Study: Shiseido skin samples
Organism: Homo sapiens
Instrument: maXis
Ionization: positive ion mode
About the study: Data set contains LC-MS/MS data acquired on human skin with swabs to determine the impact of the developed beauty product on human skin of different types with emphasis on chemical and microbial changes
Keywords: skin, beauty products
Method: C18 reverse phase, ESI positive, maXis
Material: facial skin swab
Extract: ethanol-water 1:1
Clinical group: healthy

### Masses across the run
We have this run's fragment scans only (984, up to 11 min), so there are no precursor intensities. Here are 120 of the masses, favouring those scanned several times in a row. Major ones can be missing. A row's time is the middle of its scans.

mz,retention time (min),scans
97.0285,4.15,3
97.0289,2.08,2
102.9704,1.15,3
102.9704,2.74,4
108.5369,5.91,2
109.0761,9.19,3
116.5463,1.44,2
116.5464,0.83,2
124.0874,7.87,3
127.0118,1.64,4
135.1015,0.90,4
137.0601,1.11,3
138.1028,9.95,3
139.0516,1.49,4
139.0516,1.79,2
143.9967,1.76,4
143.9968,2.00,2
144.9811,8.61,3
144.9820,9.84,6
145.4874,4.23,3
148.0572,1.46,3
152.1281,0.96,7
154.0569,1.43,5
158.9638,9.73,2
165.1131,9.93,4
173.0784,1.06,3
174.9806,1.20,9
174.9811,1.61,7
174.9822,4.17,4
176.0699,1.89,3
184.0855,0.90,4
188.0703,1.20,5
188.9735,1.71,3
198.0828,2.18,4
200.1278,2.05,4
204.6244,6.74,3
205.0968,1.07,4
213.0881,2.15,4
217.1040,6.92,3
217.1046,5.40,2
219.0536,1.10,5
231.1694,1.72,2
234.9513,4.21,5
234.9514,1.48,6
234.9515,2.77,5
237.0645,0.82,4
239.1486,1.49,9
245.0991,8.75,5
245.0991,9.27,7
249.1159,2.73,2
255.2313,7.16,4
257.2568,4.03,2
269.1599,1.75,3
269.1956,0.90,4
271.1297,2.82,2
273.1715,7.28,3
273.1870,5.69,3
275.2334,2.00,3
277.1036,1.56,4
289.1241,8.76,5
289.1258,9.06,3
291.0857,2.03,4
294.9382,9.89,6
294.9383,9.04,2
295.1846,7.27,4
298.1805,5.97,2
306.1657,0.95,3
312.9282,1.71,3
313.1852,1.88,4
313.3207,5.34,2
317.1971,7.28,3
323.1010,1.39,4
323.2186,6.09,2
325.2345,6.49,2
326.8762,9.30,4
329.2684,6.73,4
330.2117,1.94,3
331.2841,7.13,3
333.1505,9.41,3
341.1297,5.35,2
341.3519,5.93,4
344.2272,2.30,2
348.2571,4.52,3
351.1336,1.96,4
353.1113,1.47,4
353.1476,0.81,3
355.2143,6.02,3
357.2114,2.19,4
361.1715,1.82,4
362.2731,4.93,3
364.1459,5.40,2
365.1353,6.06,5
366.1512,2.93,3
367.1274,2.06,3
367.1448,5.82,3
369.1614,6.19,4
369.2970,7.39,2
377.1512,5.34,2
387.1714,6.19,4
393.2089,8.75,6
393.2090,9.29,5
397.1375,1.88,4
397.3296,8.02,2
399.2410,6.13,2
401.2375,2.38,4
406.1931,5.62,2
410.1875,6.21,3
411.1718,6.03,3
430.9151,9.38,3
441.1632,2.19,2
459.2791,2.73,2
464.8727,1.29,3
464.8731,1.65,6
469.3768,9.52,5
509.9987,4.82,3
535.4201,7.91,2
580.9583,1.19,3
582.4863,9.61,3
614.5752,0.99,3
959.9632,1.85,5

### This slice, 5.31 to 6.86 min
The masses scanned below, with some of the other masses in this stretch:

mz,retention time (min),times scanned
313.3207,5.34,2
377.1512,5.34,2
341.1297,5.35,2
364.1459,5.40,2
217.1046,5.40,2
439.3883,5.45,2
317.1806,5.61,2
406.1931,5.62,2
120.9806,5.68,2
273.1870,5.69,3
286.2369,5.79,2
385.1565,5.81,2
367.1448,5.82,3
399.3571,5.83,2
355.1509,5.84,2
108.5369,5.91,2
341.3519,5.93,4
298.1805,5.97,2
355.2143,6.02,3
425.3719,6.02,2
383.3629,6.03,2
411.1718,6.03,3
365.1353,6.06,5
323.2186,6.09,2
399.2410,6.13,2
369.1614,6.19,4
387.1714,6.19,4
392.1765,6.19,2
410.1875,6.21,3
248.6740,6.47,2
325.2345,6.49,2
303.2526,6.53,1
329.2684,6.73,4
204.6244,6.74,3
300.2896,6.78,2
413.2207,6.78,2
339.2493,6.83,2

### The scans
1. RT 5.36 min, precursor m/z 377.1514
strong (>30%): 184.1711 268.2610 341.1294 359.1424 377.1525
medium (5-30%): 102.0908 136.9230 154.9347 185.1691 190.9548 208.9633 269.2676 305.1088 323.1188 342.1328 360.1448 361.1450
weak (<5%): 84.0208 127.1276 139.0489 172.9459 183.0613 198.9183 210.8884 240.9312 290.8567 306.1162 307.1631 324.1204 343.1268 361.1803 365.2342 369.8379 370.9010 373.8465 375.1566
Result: Tentative composition C19H22FN2O5+. Confidence 0.51. Likely class: Quinolines and derivatives.
Peak assignments: 377.1525: precursor; 359.1424: C19H20FN2O4+ (H2O lost); 341.1294: C19H18FN2O3+ (2 H2O lost); 323.1188: C19H16FN2O2+ (3 H2O lost); 305.1088: C19H14FN2O+; 139.0489: C6H7N2O2+; 102.0908: C5H12NO+

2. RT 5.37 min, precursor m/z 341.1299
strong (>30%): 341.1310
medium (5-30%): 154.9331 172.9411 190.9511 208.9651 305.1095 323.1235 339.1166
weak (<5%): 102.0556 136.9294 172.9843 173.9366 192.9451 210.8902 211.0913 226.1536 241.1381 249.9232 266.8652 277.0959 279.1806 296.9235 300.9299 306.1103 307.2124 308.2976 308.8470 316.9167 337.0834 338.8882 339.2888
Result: Mass differences fit 2 H2O to 305.1095. By mass alone: 102.0556 C4H8NO2+. Formula: undetermined. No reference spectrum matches.

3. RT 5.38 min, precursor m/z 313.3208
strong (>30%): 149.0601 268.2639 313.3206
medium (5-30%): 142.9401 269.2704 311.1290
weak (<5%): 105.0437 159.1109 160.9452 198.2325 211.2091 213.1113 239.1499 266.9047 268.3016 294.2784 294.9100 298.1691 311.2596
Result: Tentative composition C19H41N2O+. A better scan would help confirm this. Confidence 0.70.
Structure candidates for C19H40N2O [M+H]+, most likely first: N-[3-(dimethylamino)propyl]tetradecanamide, CCCCCCCCCCCCCC(=O)NCCCN(C)C: 12%; N-[2-(dimethylamino)ethyl]pentadecanamide, CCCCCCCCCCCCCCC(=O)NCCN(C)C: 6%; none of these: 82%
Peak assignments: 313.3206: precursor; 268.2639: C17H34NO+ (C2H7N lost)

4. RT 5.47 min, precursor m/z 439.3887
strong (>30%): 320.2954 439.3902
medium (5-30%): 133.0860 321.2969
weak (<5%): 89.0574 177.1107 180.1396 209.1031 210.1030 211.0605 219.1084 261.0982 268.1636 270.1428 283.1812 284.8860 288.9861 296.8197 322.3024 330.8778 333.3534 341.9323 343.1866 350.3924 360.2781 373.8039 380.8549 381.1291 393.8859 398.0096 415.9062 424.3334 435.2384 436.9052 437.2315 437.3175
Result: Likely CCCCCC=CCC=CCCCCCCCC(=O)NCCC[N+](C)(C)CC(O)CO or a close isomer (C26H51N2O3, [M]+). Confidence 0.71. Likely class: Fatty Acyls. A better scan would help confirm this.
Peak assignments: 439.3902: precursor; 320.2954: C21H38NO+

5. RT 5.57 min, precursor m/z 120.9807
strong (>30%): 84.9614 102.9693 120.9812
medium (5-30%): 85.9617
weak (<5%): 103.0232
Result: Likely calcium adduct ion: CaCH5O4+. A better scan would help confirm this. Confidence 0.81.

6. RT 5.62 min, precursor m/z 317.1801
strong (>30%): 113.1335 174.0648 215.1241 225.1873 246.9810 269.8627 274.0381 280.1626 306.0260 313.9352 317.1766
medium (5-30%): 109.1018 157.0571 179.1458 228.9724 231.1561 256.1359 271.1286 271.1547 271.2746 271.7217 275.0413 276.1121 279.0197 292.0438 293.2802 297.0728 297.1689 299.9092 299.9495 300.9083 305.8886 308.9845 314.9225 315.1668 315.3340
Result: By mass alone: 113.1335 C8H17+, 109.1018 C8H13+. Formula: undetermined. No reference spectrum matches.

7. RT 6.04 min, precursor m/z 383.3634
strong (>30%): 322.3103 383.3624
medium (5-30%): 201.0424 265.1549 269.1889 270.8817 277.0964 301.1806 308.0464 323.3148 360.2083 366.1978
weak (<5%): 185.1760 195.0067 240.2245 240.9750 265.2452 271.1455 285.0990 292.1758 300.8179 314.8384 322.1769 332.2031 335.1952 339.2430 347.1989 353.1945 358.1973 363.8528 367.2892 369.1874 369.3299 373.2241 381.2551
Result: Tentative composition C23H47N2O2+. Confidence 0.58.
Structure candidates, most likely first: CCCCCCCCC=CCCCCCCCC(=O)NCCC[N+](C)(C)[O-] as [M+H]+: 38%; CCCCCCCCC=CCCCCCCCC(=O)NCCC[N+](C)(C)O as [M]+: 4%; none of these: 58%
Peak assignments: 383.3624: precursor; 322.3103: C21H40NO+ (C2H7NO lost)

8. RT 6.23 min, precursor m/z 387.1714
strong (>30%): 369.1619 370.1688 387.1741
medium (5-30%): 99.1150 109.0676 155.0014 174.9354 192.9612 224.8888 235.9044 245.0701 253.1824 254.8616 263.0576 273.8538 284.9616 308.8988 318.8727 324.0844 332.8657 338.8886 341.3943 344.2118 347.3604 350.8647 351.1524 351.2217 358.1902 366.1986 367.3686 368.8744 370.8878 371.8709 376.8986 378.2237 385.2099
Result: Mass differences fit H2O to 369.1619, 2 H2O to 351.1524. Candidate ion formulas, none certain: C15H33O7P2+ 0.11. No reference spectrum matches.

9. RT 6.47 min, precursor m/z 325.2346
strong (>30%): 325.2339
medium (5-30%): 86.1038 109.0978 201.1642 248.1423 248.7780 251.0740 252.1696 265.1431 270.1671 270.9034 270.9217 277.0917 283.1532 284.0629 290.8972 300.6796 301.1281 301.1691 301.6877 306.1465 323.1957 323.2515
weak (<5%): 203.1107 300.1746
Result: Composition C17H34NaO4+; not identified further. Another ion of the same compound would help confirm this. Much of the strong signal is not assigned to this ion.

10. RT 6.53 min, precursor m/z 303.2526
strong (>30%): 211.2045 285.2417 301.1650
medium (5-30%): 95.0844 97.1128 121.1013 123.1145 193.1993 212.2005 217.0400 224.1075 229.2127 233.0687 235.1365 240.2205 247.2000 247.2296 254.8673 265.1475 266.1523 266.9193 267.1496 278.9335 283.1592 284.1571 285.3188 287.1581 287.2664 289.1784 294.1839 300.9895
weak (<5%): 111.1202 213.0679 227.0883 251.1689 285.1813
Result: Probably MG 14:0, C17H34O4, as [M+H]+. Confidence 0.89.
Peak assignments: 285.2417: C17H33O3+ (H2O lost); 247.2296: C14H31O3+ (C3H4O lost); 211.2045: C14H27O+ (C3H8O3 lost); 121.1013: C9H13+; 95.0844: C7H11+

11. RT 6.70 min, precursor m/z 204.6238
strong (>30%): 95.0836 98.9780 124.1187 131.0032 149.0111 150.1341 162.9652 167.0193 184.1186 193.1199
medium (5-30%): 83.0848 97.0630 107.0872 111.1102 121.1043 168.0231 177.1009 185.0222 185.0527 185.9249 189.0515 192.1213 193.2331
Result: Formula: undetermined. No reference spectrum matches.

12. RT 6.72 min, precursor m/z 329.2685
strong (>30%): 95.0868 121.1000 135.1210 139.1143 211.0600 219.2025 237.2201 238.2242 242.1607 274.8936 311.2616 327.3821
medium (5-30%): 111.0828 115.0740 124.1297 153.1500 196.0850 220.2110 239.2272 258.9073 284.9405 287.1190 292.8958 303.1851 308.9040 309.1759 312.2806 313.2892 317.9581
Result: Ion C19H37O4+, likely [M+H]+ of C19H36O4; structure open. Much of the strong signal is not assigned to this ion.

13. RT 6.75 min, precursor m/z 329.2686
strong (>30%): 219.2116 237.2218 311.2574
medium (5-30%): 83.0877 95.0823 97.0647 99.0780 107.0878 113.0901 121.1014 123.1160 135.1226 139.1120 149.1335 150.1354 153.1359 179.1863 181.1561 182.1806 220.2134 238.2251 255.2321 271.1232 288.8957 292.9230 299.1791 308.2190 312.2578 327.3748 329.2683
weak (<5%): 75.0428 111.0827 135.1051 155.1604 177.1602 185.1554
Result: Ion C19H37O4+, likely [M+H]+ of C19H36O4; structure open. Confidence 0.90.
Peak assignments: 329.2683: precursor; 311.2574: C19H35O3+ (H2O lost); 255.2321: C16H31O2+ (C3H6O2 lost); 237.2218: C16H29O+ (C3H8O3 lost); 219.2116: C16H27+; 185.1554: C11H21O2+; 149.1335: C11H17+; 139.1120: C9H15O+; 123.1160: C9H15+; 121.1014: C9H13+; 97.0647: C6H9O+; 75.0428: C3H7O2+

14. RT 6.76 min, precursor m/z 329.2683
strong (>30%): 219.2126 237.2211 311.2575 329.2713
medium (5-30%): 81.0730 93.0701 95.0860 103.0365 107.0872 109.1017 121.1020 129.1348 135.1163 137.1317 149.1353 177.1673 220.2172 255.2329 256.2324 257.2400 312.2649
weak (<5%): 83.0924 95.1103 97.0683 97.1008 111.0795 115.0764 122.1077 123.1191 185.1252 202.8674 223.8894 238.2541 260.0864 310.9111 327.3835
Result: Probably MG 16:1, C19H36O4, as [M+H]+. Confidence 0.76.
Peak assignments: 329.2713: precursor; 311.2575: C19H35O3+ (H2O lost); 255.2329: C16H31O2+ (C3H6O2 lost); 237.2211: C16H29O+ (C3H8O3 lost); 219.2126: C16H27+; 137.1317: C10H17+; 135.1163: C10H15+; 121.1020: C9H13+; 111.0795: C7H11O+; 109.1017: C8H13+; 107.0872: C8H11+; 97.1008: C7H13+; 95.0860: C7H11+; 93.0701: C7H9+

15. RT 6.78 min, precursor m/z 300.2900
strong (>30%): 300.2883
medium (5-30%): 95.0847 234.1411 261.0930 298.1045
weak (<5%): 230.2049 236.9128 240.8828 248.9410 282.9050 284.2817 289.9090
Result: Tentative composition C18H38NO2+.

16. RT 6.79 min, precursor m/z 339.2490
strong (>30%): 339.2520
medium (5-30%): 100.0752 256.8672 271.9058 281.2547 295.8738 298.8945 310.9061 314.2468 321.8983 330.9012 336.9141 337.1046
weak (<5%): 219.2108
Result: Tentative composition C18H36NaO4+. Another ion of the same compound would help confirm this.

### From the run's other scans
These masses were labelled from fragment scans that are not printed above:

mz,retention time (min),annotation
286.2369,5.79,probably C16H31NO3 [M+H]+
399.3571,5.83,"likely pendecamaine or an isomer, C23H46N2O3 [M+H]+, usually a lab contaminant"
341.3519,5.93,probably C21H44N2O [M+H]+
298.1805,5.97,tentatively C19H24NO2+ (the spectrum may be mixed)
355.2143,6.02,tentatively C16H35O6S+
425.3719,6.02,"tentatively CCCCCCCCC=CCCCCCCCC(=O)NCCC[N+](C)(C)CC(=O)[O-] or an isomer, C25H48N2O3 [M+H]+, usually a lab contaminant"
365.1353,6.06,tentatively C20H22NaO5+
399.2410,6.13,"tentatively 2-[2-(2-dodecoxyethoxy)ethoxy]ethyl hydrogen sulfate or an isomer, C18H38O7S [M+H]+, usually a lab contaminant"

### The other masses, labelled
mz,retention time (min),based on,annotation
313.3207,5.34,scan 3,tentatively C19H41N2O+
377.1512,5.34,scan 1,tentatively C19H22FN2O5+
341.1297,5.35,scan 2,unknown
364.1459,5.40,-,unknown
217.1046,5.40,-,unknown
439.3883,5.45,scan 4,"likely CCCCCC=CCC=CCCCCCCCC(=O)NCCC[N+](C)(C)CC(O)CO or an isomer, C26H51N2O3 [M]+, usually a lab contaminant"
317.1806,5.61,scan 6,unknown
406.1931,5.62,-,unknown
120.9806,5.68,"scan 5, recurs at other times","probably a calcium adduct ion (perhaps background, or a peak's tail)"
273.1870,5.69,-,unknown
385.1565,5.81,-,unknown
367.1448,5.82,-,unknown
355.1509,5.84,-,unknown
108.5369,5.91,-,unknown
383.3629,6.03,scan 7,tentatively C23H47N2O2+
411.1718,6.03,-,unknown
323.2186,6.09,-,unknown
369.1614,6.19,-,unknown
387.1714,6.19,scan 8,unknown
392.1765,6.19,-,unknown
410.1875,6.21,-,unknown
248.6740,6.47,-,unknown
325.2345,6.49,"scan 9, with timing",probably [M+Na]+ of the molecule that gives 303.2526 (likely MG 14:0)
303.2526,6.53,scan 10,"likely MG 14:0, C17H34O4 [M+H]+"
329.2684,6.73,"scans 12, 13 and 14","likely MG 16:1, C19H36O4 [M+H]+"
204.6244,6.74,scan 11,unknown
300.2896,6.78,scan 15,tentatively C18H38NO2+
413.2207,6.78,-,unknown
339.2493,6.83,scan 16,tentatively C18H36NaO4+

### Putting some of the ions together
- At 6.53 min, 2 masses probably come from one molecule, likely MG 14:0 (C17H34O4): 303.2526 [M+H]+ and 325.2345 [M+Na]+.